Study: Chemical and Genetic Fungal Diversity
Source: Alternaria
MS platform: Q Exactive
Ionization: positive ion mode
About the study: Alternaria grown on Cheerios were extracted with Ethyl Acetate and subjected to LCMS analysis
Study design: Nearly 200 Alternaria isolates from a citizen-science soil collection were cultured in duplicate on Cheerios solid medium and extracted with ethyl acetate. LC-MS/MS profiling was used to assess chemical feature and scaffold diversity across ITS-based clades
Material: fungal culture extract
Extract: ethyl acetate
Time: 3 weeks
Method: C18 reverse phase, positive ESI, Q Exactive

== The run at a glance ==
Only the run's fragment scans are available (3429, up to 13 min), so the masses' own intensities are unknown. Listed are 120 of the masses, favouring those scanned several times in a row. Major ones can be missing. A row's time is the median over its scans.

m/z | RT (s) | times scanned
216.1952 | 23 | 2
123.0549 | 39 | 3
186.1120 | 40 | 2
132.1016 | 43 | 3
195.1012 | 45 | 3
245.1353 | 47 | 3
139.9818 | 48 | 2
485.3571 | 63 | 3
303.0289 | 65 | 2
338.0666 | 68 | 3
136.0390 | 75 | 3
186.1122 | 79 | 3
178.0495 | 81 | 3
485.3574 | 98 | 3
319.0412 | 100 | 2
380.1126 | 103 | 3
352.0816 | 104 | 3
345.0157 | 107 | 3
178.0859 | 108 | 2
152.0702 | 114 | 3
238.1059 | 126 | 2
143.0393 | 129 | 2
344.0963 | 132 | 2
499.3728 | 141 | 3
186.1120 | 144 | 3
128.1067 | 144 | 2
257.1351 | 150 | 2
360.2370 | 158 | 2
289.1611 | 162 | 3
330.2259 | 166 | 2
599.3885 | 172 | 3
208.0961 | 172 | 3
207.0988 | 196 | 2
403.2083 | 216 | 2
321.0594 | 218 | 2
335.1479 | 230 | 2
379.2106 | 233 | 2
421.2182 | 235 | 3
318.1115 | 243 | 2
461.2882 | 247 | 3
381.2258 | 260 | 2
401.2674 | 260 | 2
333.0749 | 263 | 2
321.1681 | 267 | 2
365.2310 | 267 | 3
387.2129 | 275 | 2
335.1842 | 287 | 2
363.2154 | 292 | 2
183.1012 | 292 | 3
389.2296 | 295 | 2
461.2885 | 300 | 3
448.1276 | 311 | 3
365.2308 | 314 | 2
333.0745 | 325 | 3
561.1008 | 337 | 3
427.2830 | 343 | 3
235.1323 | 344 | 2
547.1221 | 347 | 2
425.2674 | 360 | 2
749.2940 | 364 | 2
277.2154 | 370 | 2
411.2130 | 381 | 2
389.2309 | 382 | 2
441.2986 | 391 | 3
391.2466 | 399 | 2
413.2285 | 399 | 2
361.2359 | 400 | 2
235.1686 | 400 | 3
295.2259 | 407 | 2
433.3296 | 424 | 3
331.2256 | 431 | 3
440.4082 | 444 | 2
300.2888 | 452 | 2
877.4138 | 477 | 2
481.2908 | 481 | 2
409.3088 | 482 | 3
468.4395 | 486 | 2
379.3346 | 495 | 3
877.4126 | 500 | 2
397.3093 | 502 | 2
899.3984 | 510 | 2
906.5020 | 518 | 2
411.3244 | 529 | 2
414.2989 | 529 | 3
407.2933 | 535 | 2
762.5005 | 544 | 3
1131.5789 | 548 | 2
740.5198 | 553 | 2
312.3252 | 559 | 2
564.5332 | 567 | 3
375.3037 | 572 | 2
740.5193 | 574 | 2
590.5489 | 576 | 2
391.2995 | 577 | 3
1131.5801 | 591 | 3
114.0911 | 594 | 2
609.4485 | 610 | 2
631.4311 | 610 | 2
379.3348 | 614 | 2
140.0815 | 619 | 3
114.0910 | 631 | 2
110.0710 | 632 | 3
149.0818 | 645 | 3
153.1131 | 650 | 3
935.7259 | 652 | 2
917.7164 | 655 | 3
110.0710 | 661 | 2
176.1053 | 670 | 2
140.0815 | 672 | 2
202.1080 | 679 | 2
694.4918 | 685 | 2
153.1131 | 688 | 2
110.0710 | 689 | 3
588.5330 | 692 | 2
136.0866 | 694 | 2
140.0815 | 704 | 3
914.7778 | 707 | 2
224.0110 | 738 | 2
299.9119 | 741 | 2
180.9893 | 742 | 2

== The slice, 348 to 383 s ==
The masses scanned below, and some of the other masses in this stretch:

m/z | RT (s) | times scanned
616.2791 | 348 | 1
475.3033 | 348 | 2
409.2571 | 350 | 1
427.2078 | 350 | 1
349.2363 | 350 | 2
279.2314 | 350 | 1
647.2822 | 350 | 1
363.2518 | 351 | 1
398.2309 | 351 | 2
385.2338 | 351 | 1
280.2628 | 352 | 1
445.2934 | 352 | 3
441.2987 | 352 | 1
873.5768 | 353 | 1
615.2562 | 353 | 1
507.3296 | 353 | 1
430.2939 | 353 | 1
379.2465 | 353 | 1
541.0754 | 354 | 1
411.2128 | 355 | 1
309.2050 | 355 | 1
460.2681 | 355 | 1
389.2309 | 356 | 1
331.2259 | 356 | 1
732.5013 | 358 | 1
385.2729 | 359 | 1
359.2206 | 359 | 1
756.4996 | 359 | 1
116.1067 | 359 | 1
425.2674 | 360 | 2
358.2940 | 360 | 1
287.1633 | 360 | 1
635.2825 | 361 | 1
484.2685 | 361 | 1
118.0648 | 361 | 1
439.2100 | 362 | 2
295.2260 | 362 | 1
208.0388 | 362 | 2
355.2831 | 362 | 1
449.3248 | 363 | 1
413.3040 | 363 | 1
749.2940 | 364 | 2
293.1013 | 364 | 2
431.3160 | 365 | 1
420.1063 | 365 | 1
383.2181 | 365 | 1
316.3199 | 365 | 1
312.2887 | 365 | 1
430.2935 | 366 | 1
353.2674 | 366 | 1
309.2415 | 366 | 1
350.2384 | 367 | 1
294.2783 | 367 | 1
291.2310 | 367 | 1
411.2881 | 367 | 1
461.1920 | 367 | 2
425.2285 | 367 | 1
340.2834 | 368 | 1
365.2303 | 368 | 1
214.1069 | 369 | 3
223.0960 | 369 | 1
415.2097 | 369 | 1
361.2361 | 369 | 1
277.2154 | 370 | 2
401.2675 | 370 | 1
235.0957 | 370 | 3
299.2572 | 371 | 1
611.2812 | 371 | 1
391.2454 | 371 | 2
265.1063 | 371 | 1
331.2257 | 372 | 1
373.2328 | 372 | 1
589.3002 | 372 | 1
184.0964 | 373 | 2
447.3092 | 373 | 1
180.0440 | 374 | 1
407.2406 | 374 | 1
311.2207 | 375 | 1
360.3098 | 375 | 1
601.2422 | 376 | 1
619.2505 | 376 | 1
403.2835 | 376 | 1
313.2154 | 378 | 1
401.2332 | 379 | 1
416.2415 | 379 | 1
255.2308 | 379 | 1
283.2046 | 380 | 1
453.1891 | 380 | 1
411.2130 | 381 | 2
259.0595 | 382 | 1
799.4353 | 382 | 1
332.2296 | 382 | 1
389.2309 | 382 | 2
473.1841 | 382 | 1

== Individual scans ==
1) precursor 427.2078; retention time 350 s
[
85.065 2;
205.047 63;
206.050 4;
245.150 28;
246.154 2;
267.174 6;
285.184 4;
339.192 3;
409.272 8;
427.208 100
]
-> Likely formula C23H32O6 ([M+Na]+, ion C23H32NaO6+). (p = 0.95).
Fragment ions:
m/z 205.047 C9H10NaO4+
m/z 245.150 C14H22NaO2+
m/z 267.174 C19H23O+
m/z 285.184 C19H25O2+
m/z 339.192 C20H28NaO3+ (loss of C3H4O3)
m/z 427.208 C23H32NaO6+ precursor

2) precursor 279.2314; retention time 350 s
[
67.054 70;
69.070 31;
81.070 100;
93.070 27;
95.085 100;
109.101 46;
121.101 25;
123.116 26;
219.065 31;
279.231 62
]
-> Composition C18H31O2+; not identified further. (p = 1.00).
Fragment ions:
m/z 67.054 C5H7+
m/z 69.070 C5H9+
m/z 81.070 C6H9+
m/z 93.070 C7H9+
m/z 95.085 C7H11+
m/z 109.101 C8H13+
m/z 121.101 C9H13+
m/z 123.116 C9H15+
m/z 279.231 C18H31O2+ precursor

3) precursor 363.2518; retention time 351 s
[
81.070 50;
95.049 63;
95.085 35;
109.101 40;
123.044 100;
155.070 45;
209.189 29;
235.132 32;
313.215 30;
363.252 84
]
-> Composition C22H35O4+; not identified further. (p = 1.00).
Fragment ions:
m/z 81.070 C6H9+
m/z 95.049 C6H7O+
m/z 95.085 C7H11+
m/z 109.101 C8H13+
m/z 123.044 C7H7O2+
m/z 155.070 C8H11O3+
m/z 209.189 C14H25O+
m/z 235.132 C14H19O3+
m/z 313.215 C21H29O2+
m/z 363.252 C22H35O4+ precursor

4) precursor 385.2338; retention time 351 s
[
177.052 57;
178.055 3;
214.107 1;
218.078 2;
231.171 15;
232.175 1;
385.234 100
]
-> Likely formula C22H34O4 ([M+Na]+, ion C22H34NaO4+). (p = 0.96).
Candidates for C22H34O4 [M+Na]+, with the chance of each:
Bicycloalternarene 5, COC1CCC(=O)C(CC2C(C(C)=CCC=C(C)C)CCC2(C)O)=C1O: 0.07
Tricycloalternarene 11b, COC1CCC2=C(CC3C(C(C)CCCC(C)CO)=CCC3(C)O2)C1=O: 0.05
Tricycloalternarene 11a, COC1CCC(=O)C2=C1OC1(C)CC=C(C(C)CCCC(C)CO)C1C2: 0.03
none of these: 0.85
Fragment ions:
m/z 177.052 C8H10NaO3+
m/z 231.171 C14H24NaO+
m/z 385.234 C22H34NaO4+ precursor

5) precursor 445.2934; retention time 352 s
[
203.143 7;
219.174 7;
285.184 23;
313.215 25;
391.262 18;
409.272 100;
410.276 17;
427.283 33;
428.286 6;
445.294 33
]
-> Composition C27H41O5+; not identified further. (p = 1.00).
Fragment ions:
m/z 203.143 C14H19O+
m/z 219.174 C15H23O+
m/z 285.184 C19H25O2+
m/z 313.215 C21H29O2+
m/z 391.262 C27H35O2+ (loss of 3 H2O)
m/z 409.272 C27H37O3+ (loss of 2 H2O)
m/z 427.283 C27H39O4+ (loss of H2O)
m/z 445.294 C27H41O5+ precursor

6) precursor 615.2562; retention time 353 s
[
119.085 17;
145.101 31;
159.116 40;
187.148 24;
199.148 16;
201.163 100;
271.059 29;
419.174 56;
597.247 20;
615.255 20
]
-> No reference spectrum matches. Candidate ion formulas, none certain: C35H34F3N4O3+, score 0.46. Losses from the precursor: H2O to 597.247. Low-mass fragments fit 159.116 C12H15+, 145.101 C11H13+, 119.085 C9H11+.

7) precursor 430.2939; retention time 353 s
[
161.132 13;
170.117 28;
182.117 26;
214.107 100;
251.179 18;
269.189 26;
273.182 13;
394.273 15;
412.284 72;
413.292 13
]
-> Level 3: C26H39NO4 | [M+H]+ | CCC(C)c1c(O)c(C(=O)C2C3C(C)CC(C)CC3C=CC2C2(C)OC2C)c(O)n1C or isomer.
Fragment ions:
m/z 161.132 C12H17+
m/z 170.117 C9H16NO2+
m/z 182.117 C10H16NO2+
m/z 214.107 C10H16NO4+
m/z 394.273 C26H36NO2+ (loss of 2 H2O)
m/z 412.284 C26H38NO3+ (loss of H2O)

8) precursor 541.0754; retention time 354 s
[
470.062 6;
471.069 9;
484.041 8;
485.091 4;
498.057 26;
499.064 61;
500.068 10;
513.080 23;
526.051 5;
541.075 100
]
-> Likely formula C29H16O11 ([M+H]+, ion C29H17O11+). (p = 0.81).
Fragment ions:
m/z 470.062 C26H14O9+•
m/z 471.069 C26H15O9+ (loss of C3H2O2)
m/z 498.057 C27H14O10+•
m/z 499.064 C27H15O10+ (loss of C2H2O)
m/z 513.080 C28H17O10+ (loss of CO)
m/z 541.075 C29H17O11+ precursor

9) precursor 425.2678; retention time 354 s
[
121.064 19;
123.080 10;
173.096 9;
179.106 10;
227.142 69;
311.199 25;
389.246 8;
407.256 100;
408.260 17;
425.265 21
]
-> Composition C27H37O4+; not identified further. (p = 0.93).
Fragment ions:
m/z 121.064 C8H9O+
m/z 123.080 C8H11O+
m/z 173.096 C12H13O+
m/z 179.106 C11H15O2+
m/z 227.142 C16H19O+
m/z 311.199 C21H27O2+
m/z 389.246 C27H33O2+ (loss of 2 H2O)
m/z 407.256 C27H35O3+ (loss of H2O)
m/z 425.265 C27H37O4+ precursor

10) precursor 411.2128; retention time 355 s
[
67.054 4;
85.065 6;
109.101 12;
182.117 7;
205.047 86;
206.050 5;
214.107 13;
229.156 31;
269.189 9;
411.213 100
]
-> Likely formula C23H32O5 ([M+Na]+, ion C23H32NaO5+). (p = 0.88).
Fragment ions:
m/z 67.054 C5H7+
m/z 85.065 C5H9O+
m/z 109.101 C8H13+
m/z 205.047 C9H10NaO4+
m/z 229.156 C14H22NaO+
m/z 269.189 C19H25O+
m/z 411.213 C23H32NaO5+ precursor

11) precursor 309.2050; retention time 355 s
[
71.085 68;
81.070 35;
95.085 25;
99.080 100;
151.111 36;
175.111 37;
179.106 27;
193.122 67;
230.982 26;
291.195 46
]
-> Tentatively the lipid FA 18:4;O2 (C18H28O4, [M+H]+). (p = 0.67).
Fragment ions:
m/z 71.085 C5H11+
m/z 81.070 C6H9+
m/z 95.085 C7H11+
m/z 99.080 C6H11O+
m/z 151.111 C10H15O+
m/z 175.111 C12H15O+
m/z 179.106 C11H15O2+
m/z 193.122 C12H17O2+
m/z 291.195 C18H27O3+ (loss of H2O)

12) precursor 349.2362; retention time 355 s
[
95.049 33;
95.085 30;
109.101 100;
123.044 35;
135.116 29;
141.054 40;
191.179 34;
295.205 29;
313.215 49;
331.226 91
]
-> Composition C21H33O4+; not identified further. (p = 1.00).
Fragment ions:
m/z 95.049 C6H7O+
m/z 95.085 C7H11+
m/z 109.101 C8H13+
m/z 123.044 C7H7O2+
m/z 135.116 C10H15+
m/z 141.054 C7H9O3+
m/z 191.179 C14H23+
m/z 295.205 C21H27O+ (loss of 3 H2O)
m/z 313.215 C21H29O2+ (loss of 2 H2O)
m/z 331.226 C21H31O3+ (loss of H2O)

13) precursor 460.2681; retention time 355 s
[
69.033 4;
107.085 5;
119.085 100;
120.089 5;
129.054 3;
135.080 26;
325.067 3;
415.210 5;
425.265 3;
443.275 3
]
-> Tentative composition C26H38NO6+. This scan alone may not settle the call. (p = 0.85).
Fragment ions:
m/z 69.033 C4H5O+
m/z 107.085 C8H11+
m/z 119.085 C9H11+
m/z 135.080 C9H11O+
m/z 415.210 C24H31O6+ (loss of C2H7N)

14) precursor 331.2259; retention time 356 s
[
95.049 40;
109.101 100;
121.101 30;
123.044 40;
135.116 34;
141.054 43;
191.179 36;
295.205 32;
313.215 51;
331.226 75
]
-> Composition C21H31O3+; not identified further. (p = 1.00).
Fragment ions:
m/z 95.049 C6H7O+
m/z 109.101 C8H13+
m/z 121.101 C9H13+
m/z 123.044 C7H7O2+
m/z 135.116 C10H15+
m/z 141.054 C7H9O3+
m/z 191.179 C14H23+
m/z 295.205 C21H27O+ (loss of 2 H2O)
m/z 313.215 C21H29O2+ (loss of H2O)
m/z 331.226 C21H31O3+ precursor

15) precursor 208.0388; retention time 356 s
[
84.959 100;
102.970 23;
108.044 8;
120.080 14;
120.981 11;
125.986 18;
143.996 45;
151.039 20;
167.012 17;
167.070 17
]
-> Probably not a sample metabolite as such: calcium adduct ion, CaC7H10N3O2+. (p = 0.63)

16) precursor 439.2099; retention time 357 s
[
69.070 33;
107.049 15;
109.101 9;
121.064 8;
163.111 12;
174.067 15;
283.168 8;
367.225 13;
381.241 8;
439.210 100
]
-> Likely formula C26H30O6 ([M+H]+, ion C26H31O6+). (p = 0.88).
Candidates for C26H30O6 [M+H]+, with the chance of each:
CCC(C)C=CC=CC=CC(=O)C=C(O)C1=C2CC3=C(COC(C)C3)C(=O)C2(C)OC1=O (in silico): 0.10
none of these: 0.90
Fragment ions:
m/z 69.070 C5H9+
m/z 107.049 C7H7O+
m/z 109.101 C8H13+
m/z 121.064 C8H9O+
m/z 163.111 C11H15O+
m/z 174.067 C11H10O2+•
m/z 283.168 C19H23O2+
m/z 367.225 C24H31O3+ (loss of C2O3)
m/z 439.210 C26H31O6+ precursor

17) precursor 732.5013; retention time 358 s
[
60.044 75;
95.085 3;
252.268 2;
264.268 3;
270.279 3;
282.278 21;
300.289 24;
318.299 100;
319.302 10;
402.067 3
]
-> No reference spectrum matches. Candidate ion formulas, none certain: C42H70NO9+, score 0.63. Top candidate: [M+H]+ of C42H69NO9. Assuming C42H70NO9+: fragment formulas: 318.299 C18H40NO3+, 300.289 C18H38NO2+, 282.278 C18H36NO+, 60.044 C2H6NO+.

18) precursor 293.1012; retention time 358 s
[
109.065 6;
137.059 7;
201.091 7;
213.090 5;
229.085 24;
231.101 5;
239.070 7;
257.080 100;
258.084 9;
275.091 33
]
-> C15H16O6, [M+H]+: Altenuene or an isomer (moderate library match). COc1cc(O)c2c(c1)C1=CC(O)C(O)CC1(C)OC2=O.
Fragment ions:
m/z 201.091 C13H13O2+ (loss of C2H4O4)
m/z 213.090 C14H13O2+ (loss of CH4O4)
m/z 229.085 C14H13O3+ (loss of CH2O2 + H2O)
m/z 231.101 C14H15O3+ (loss of CH2O3)
m/z 239.070 C15H11O3+ (loss of 3 H2O)
m/z 257.080 C15H13O4+ (loss of 2 H2O)
m/z 275.091 C15H15O5+ (loss of H2O)

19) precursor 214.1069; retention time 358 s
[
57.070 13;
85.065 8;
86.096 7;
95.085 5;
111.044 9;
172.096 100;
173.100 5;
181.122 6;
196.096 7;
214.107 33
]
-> Composition C10H16NO4+; not identified further. (p = 1.00).
Fragment ions:
m/z 57.070 C4H9+
m/z 85.065 C5H9O+
m/z 86.096 C5H12N+
m/z 95.085 C7H11+
m/z 111.044 C6H7O2+
m/z 172.096 C8H14NO3+ (loss of C2H2O)
m/z 196.096 C10H14NO3+ (loss of H2O)
m/z 214.107 C10H16NO4+ precursor

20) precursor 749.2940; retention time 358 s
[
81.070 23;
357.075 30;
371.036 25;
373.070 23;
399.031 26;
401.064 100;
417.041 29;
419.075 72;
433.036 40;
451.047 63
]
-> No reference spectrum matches. No confident formula. Low-mass fragments fit 81.070 C6H9+.

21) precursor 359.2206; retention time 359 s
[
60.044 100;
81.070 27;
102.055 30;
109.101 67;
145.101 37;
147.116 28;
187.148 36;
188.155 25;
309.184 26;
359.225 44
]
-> Composition C22H31O4+; not identified further. (p = 1.00).
Fragment ions:
m/z 81.070 C6H9+
m/z 109.101 C8H13+
m/z 145.101 C11H13+
m/z 147.116 C11H15+
m/z 187.148 C14H19+
m/z 188.155 C14H20+•
m/z 309.184 C21H25O2+
m/z 359.225 C22H31O4+ precursor

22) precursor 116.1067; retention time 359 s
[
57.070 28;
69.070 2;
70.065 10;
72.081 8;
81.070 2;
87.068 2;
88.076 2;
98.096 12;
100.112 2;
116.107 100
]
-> Composition C6H14NO+; not identified further. (p = 1.00).
Fragment ions:
m/z 57.070 C4H9+ (loss of C2H5NO)
m/z 69.070 C5H9+ (loss of CH5NO)
m/z 70.065 C4H8N+ (loss of C2H6O)
m/z 72.081 C4H10N+ (loss of C2H4O)
m/z 81.070 C6H9+ (loss of H2O + NH3)
m/z 88.076 C4H10NO+ (loss of C2H4)
m/z 98.096 C6H12N+ (loss of H2O)
m/z 116.107 C6H14NO+ precursor

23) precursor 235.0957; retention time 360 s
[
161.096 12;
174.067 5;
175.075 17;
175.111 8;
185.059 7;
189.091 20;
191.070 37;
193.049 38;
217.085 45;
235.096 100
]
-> Composition C13H15O4+; not identified further. (p = 1.00).
Fragment ions:
m/z 161.096 C11H13O+ (loss of C2H2O3)
m/z 174.067 C11H10O2+•
m/z 175.075 C11H11O2+ (loss of C2H4O2)
m/z 185.059 C12H9O2+
m/z 189.091 C12H13O2+ (loss of CH2O2)
m/z 191.070 C11H11O3+ (loss of C2H4O)
m/z 193.049 C10H9O4+ (loss of C3H6)
m/z 217.085 C13H13O3+ (loss of H2O)
m/z 235.096 C13H15O4+ precursor

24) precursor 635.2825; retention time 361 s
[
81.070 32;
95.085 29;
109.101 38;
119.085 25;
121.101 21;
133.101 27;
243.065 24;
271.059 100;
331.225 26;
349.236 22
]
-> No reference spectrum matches. Candidate ion formulas, none certain: C36H43O10+, score 0.84. Top candidate: [M+H]+ of C36H42O10. Assuming C36H43O10+: fragments: 349.236 C21H33O4+, 331.225 C21H31O3+, 271.059 C15H11O5+, 243.065 C14H11O4+, 133.101 C10H13+, 121.101 C9H13+, 119.085 C9H11+, 109.101 C8H13+, 95.085 C7H11+, 81.070 C6H9+.

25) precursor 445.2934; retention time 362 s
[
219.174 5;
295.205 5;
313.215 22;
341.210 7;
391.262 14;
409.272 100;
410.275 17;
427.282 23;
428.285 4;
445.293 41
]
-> Composition C27H41O5+; not identified further. (p = 1.00).
Fragment ions:
m/z 219.174 C15H23O+
m/z 295.205 C21H27O+
m/z 313.215 C21H29O2+
m/z 341.210 C22H29O3+
m/z 391.262 C27H35O2+ (loss of 3 H2O)
m/z 409.272 C27H37O3+ (loss of 2 H2O)
m/z 427.282 C27H39O4+ (loss of H2O)
m/z 445.293 C27H41O5+ precursor

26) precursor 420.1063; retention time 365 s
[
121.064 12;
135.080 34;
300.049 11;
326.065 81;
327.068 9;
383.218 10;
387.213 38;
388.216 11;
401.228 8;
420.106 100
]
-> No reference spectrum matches. No confident formula. Low-mass fragments fit 135.080 C9H11O+, 121.064 C8H9O+.

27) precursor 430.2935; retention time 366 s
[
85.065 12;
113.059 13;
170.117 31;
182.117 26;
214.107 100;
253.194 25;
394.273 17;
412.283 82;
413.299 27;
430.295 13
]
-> [M+H]+ of C26H39NO4; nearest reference CCC(C)c1c(O)c(C(=O)C2C3C(C)CC(C)CC3C=CC2C2(C)OC2C)c(O)n1C, or a close isomer.
Fragment ions:
m/z 170.117 C9H16NO2+
m/z 182.117 C10H16NO2+
m/z 214.107 C10H16NO4+
m/z 394.273 C26H36NO2+ (loss of 2 H2O)
m/z 412.283 C26H38NO3+ (loss of H2O)
m/z 430.295 C26H40NO4+ precursor

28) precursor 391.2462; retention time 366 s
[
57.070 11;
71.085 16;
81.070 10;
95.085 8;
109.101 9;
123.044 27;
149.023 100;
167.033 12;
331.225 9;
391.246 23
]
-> Composition C23H35O5+; not identified further. (p = 1.00).
Fragment ions:
m/z 57.070 C4H9+
m/z 71.085 C5H11+
m/z 81.070 C6H9+
m/z 95.085 C7H11+
m/z 109.101 C8H13+
m/z 123.044 C7H7O2+
m/z 149.023 C8H5O3+
m/z 167.033 C8H7O4+
m/z 331.225 C21H31O3+ (loss of C2H4O2)
m/z 391.246 C23H35O5+ precursor

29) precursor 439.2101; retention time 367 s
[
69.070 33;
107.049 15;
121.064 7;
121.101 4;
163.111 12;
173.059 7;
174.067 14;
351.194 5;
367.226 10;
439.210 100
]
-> Likely formula C26H30O6 ([M+H]+, ion C26H31O6+). (p = 0.92).
Candidates for C26H30O6 [M+H]+, with the chance of each:
CCC(C)C=CC=CC=CC(=O)C=C(O)C1=C2CC3=C(COC(C)C3)C(=O)C2(C)OC1=O (in silico): 0.10
none of these: 0.90
Fragment ions:
m/z 69.070 C5H9+
m/z 107.049 C7H7O+
m/z 121.064 C8H9O+
m/z 121.101 C9H13+
m/z 163.111 C11H15O+
m/z 173.059 C11H9O2+
m/z 174.067 C11H10O2+•
m/z 351.194 C23H27O3+ (loss of C3H4O3)
m/z 367.226 C24H31O3+ (loss of C2O3)
m/z 439.210 C26H31O6+ precursor

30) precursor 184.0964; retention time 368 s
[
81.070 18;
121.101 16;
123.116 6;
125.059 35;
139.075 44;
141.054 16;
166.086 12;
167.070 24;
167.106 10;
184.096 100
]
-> Likely formula C9H13NO3 ([M+H]+, ion C9H14NO3+). (p = 0.93).
Candidates for C9H13NO3 [M+H]+, with the chance of each:
3-Aipta, CC(=O)C1=C(O)C(C(C)C)NC1=O: 0.20
none of these: 0.80
Fragment ions:
m/z 81.070 C6H9+
m/z 125.059 C7H9O2+ (loss of C2H5NO)
m/z 139.075 C8H11O2+ (loss of CH3NO)
m/z 141.054 C7H9O3+ (loss of C2H5N)
m/z 166.086 C9H12NO2+ (loss of H2O)
m/z 167.070 C9H11O3+ (loss of NH3)
m/z 184.096 C9H14NO3+ precursor

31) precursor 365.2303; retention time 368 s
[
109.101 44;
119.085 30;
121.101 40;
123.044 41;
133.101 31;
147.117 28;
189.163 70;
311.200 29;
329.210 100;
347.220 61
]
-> Likely formula C21H32O5 ([M+H]+, ion C21H33O5+). (p = 0.92).
Fragment ions:
m/z 109.101 C8H13+
m/z 119.085 C9H11+
m/z 121.101 C9H13+
m/z 123.044 C7H7O2+
m/z 133.101 C10H13+
m/z 147.117 C11H15+
m/z 189.163 C14H21+
m/z 311.200 C21H27O2+ (loss of 3 H2O)
m/z 329.210 C21H29O3+ (loss of 2 H2O)
m/z 347.220 C21H31O4+ (loss of H2O)

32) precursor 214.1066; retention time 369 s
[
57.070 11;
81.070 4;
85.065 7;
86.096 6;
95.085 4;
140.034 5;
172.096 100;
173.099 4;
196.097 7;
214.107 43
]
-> Composition C10H16NO4+; not identified further. (p = 1.00).
Fragment ions:
m/z 57.070 C4H9+
m/z 85.065 C5H9O+
m/z 86.096 C5H12N+
m/z 140.034 C6H6NO3+ (loss of C4H10O)
m/z 172.096 C8H14NO3+ (loss of C2H2O)
m/z 196.097 C10H14NO3+ (loss of H2O)
m/z 214.107 C10H16NO4+ precursor

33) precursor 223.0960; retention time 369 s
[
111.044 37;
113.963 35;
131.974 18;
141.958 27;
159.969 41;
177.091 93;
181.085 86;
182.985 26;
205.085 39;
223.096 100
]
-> Composition C12H15O4+; not identified further. (p = 1.00).
Candidates for C12H14O4 [M+H]+, with the chance of each:
dimecrotic acid, COc1ccc(C(C)=CC(=O)O)c(OC)c1: 0.10
Sporulosaldein C, COc1c(C)c(O)cc(CC(C)=O)c1C=O: 0.08
Phomapyrone D, COc1cc(C(C)=CC(C)=O)oc(=O)c1C: 0.05
none of these: 0.77
Fragment ions:
m/z 111.044 C6H7O2+
m/z 177.091 C11H13O2+ (loss of CH2O2)
m/z 181.085 C10H13O3+ (loss of C2H2O)
m/z 205.085 C12H13O3+ (loss of H2O)
m/z 223.096 C12H15O4+ precursor

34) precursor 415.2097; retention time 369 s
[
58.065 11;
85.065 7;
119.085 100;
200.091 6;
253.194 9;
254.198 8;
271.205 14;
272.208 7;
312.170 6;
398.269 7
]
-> Composition C24H31O6+; not identified further. (p = 0.96).
Fragment ions:
m/z 85.065 C5H9O+
m/z 119.085 C9H11+
m/z 253.194 C19H25+
m/z 271.205 C19H27O+

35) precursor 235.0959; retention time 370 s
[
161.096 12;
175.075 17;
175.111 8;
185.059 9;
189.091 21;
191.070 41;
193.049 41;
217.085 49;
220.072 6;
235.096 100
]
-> Composition C13H15O4+; not identified further. (p = 1.00).
Fragment ions:
m/z 161.096 C11H13O+ (loss of C2H2O3)
m/z 175.075 C11H11O2+ (loss of C2H4O2)
m/z 185.059 C12H9O2+
m/z 189.091 C12H13O2+ (loss of CH2O2)
m/z 191.070 C11H11O3+ (loss of C2H4O)
m/z 193.049 C10H9O4+ (loss of C3H6)
m/z 217.085 C13H13O3+ (loss of H2O)
m/z 220.072 C12H12O4+•
m/z 235.096 C13H15O4+ precursor

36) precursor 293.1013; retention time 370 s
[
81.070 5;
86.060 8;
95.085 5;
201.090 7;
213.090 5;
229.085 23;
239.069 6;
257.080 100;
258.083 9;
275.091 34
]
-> Level 3: C15H16O6 | [M+H]+ | Altenuene or isomer | OC1C=C2c3cc(OC)cc(O)c3C(=O)OC2(C)CC1O.
Fragment ions:
m/z 201.090 C13H13O2+ (loss of C2H4O4)
m/z 213.090 C14H13O2+ (loss of CH4O4)
m/z 229.085 C14H13O3+ (loss of CH2O2 + H2O)
m/z 239.069 C15H11O3+ (loss of 3 H2O)
m/z 257.080 C15H13O4+ (loss of 2 H2O)
m/z 275.091 C15H15O5+ (loss of H2O)

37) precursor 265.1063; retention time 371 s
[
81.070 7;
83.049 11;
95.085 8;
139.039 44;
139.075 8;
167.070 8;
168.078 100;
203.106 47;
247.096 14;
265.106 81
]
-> Composition C14H17O5+; not identified further. (p = 1.00).
Fragment ions:
m/z 81.070 C6H9+
m/z 83.049 C5H7O+
m/z 95.085 C7H11+
m/z 139.039 C7H7O3+
m/z 139.075 C8H11O2+
m/z 167.070 C9H11O3+ (loss of C5H6O2)
m/z 168.078 C9H12O3+•
m/z 203.106 C13H15O2+ (loss of CH2O3)
m/z 247.096 C14H15O4+ (loss of H2O)
m/z 265.106 C14H17O5+ precursor

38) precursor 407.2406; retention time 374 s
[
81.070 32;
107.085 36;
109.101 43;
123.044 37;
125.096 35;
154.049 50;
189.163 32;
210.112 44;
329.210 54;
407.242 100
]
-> Likely formula C23H34O6 ([M+H]+, ion C23H35O6+). (p = 0.87).
Fragment ions:
m/z 81.070 C6H9+
m/z 107.085 C8H11+
m/z 109.101 C8H13+
m/z 123.044 C7H7O2+
m/z 125.096 C8H13O+
m/z 189.163 C14H21+
m/z 329.210 C21H29O3+ (loss of C2H6O3)
m/z 407.242 C23H35O6+ precursor

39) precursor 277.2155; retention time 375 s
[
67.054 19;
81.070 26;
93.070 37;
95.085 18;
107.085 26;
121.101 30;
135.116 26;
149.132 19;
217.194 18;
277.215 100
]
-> Composition C18H29O2+; not identified further. (p = 1.00).
Fragment ions:
m/z 67.054 C5H7+
m/z 81.070 C6H9+
m/z 93.070 C7H9+
m/z 95.085 C7H11+
m/z 107.085 C8H11+
m/z 121.101 C9H13+
m/z 135.116 C10H15+
m/z 149.132 C11H17+
m/z 217.194 C16H25+ (loss of C2H4O2)
m/z 277.215 C18H29O2+ precursor

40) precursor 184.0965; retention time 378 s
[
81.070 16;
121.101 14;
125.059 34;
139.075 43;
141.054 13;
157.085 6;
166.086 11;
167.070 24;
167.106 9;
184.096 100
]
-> Likely formula C9H13NO3 ([M+H]+, ion C9H14NO3+). (p = 0.93).
Candidates for C9H13NO3 [M+H]+, with the chance of each:
3-Aipta, CC(=O)C1=C(O)C(C(C)C)NC1=O: 0.20
none of these: 0.80
Fragment ions:
m/z 81.070 C6H9+
m/z 125.059 C7H9O2+ (loss of C2H5NO)
m/z 139.075 C8H11O2+ (loss of CH3NO)
m/z 141.054 C7H9O3+ (loss of C2H5N)
m/z 157.085 C8H13O3+ (loss of HCN)
m/z 166.086 C9H12NO2+ (loss of H2O)
m/z 167.070 C9H11O3+ (loss of NH3)
m/z 184.096 C9H14NO3+ precursor

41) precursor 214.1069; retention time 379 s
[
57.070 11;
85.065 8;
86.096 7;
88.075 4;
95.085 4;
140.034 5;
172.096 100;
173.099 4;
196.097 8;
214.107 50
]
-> Composition C10H16NO4+; not identified further. (p = 1.00).
Fragment ions:
m/z 57.070 C4H9+
m/z 85.065 C5H9O+
m/z 86.096 C5H12N+
m/z 140.034 C6H6NO3+ (loss of C4H10O)
m/z 172.096 C8H14NO3+ (loss of C2H2O)
m/z 196.097 C10H14NO3+ (loss of H2O)
m/z 214.107 C10H16NO4+ precursor

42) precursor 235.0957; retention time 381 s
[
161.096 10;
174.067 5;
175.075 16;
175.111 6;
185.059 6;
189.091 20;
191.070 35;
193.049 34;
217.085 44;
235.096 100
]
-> Composition C13H15O4+; not identified further. (p = 1.00).
Fragment ions:
m/z 161.096 C11H13O+ (loss of C2H2O3)
m/z 174.067 C11H10O2+•
m/z 175.075 C11H11O2+ (loss of C2H4O2)
m/z 185.059 C12H9O2+
m/z 189.091 C12H13O2+ (loss of CH2O2)
m/z 191.070 C11H11O3+ (loss of C2H4O)
m/z 193.049 C10H9O4+ (loss of C3H6)
m/z 217.085 C13H13O3+ (loss of H2O)
m/z 235.096 C13H15O4+ precursor

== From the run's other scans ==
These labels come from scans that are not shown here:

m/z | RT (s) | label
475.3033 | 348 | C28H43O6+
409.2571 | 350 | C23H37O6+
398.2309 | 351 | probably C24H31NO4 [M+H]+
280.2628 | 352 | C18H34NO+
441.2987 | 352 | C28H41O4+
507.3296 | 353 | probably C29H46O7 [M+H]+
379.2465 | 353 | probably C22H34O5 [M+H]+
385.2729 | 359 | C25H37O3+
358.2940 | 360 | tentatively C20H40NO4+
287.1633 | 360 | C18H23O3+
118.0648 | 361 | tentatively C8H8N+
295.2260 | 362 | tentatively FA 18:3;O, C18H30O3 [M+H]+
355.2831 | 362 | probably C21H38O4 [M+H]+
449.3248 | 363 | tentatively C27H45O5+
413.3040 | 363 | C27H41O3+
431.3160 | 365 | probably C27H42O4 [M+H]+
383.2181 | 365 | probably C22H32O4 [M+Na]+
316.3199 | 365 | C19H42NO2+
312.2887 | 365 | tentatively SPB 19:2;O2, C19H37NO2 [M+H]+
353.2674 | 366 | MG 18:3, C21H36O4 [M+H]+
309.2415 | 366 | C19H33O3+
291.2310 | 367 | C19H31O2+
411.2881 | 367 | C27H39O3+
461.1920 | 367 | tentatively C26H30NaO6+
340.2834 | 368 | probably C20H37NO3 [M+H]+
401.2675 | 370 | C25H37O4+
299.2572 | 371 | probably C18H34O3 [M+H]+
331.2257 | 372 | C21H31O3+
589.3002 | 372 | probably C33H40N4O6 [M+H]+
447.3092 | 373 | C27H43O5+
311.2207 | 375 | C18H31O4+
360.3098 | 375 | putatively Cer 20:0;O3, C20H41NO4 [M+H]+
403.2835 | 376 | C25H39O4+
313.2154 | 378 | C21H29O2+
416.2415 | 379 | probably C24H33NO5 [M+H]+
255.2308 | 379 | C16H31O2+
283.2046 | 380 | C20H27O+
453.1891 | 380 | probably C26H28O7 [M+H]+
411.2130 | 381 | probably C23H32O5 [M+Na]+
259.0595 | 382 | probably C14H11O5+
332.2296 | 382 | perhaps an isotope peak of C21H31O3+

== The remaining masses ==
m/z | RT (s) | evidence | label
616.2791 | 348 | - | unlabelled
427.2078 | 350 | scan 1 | probably C23H32O6 [M+Na]+
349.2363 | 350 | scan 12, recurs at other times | C21H33O4+ (perhaps background, or a peak's tail)
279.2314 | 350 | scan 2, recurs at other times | C18H31O2+ (perhaps background, or a peak's tail)
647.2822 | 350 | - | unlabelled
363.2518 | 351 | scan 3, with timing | probably [M+H]+ of the molecule that gives 385.2338 (C22H34O4)
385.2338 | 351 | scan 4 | probably C22H34O4 [M+Na]+
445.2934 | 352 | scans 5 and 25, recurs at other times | C27H41O5+ (perhaps background, or a peak's tail)
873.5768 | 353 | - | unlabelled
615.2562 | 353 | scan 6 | unlabelled
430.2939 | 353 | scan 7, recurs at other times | tentatively CCC(C)c1c(O)c(C(=O)C2C3C(C)CC(C)CC3C=CC2C2(C)OC2C)c(O)n1C or an isomer, C26H39NO4 [M+H]+ (perhaps background, or a peak's tail)
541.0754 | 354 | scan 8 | probably C29H16O11 [M+H]+
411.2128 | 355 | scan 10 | probably C23H32O5 [M+Na]+
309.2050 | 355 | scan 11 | tentatively FA 18:4;O2, C18H28O4 [M+H]+
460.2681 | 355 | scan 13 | tentatively C26H38NO6+
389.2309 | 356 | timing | probably [M+H]+ of the molecule that gives 411.2128 (C23H32O5)
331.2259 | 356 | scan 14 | C21H31O3+
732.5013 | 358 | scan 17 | unlabelled
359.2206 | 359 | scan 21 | C22H31O4+
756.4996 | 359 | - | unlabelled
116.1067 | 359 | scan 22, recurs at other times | C6H14NO+ (perhaps background, or a peak's tail)
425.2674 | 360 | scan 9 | C27H37O4+
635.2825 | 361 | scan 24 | unlabelled
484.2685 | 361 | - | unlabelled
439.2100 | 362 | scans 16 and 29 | probably C26H30O6 [M+H]+
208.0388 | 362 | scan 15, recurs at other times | probably a calcium adduct ion (perhaps background, or a peak's tail)
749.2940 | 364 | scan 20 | unlabelled
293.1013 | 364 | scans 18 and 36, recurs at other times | tentatively Altenuene or an isomer, C15H16O6 [M+H]+ (perhaps background, or a peak's tail)
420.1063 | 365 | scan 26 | unlabelled
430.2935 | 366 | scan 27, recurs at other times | tentatively CCC(C)c1c(O)c(C(=O)C2C3C(C)CC(C)CC3C=CC2C2(C)OC2C)c(O)n1C or an isomer, C26H39NO4 [M+H]+ (perhaps background, or a peak's tail)
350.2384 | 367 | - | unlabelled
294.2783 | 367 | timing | probably [M+H-H2O]+ of the molecule that gives 312.2887 (tentatively SPB 19:2;O2)
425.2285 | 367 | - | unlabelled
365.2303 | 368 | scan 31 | probably C21H32O5 [M+H]+
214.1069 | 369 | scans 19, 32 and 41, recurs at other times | C10H16NO4+ (perhaps background, or a peak's tail)
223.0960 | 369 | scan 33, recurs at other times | C12H15O4+ (perhaps background, or a peak's tail)
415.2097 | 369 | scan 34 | C24H31O6+
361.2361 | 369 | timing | probably [M+H]+ of the molecule that gives 383.2181 (C22H32O4)
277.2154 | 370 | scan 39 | C18H29O2+
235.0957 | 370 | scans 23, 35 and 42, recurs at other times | C13H15O4+ (perhaps background, or a peak's tail)
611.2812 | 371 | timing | probably [M+Na]+ of the molecule that gives 589.3002 (C33H40N4O6)
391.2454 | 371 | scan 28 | C23H35O5+
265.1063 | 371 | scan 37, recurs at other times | C14H17O5+ (perhaps background, or a peak's tail)
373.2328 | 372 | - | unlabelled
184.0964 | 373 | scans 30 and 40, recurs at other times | probably C9H13NO3 [M+H]+ (perhaps background, or a peak's tail)
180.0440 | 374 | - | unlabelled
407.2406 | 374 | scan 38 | probably C23H34O6 [M+H]+
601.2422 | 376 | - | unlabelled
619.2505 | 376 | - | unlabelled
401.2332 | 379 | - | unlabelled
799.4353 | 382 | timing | probably [2M+Na]+ of the molecule that gives 411.2130 (C23H32O5)
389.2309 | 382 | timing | probably [M+H]+ of the molecule that gives 411.2130 (C23H32O5)
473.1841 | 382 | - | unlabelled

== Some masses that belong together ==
- At 351 s, 2 masses probably come from one molecule, C22H34O4: 385.2338 [M+Na]+ and 363.2518 [M+H]+.
- At 355 s, 2 masses probably come from one molecule, C23H32O5: 411.2128 [M+Na]+ and 389.2309 [M+H]+.
- At 365 s, 2 masses probably come from one molecule, C22H32O4: 383.2181 [M+Na]+ and 361.2361 [M+H]+.
- At 365 s, 2 masses probably come from one molecule, tentatively SPB 19:2;O2 (C19H37NO2): 312.2887 [M+H]+ and 294.2783 [M+H-H2O]+.
- At 372 s, 2 masses probably come from one molecule, C33H40N4O6: 589.3002 [M+H]+ and 611.2812 [M+Na]+.
- At 381 s, 3 masses probably come from one molecule, C23H32O5: 411.2130 [M+Na]+, 389.2309 [M+H]+ and 799.4353 [2M+Na]+.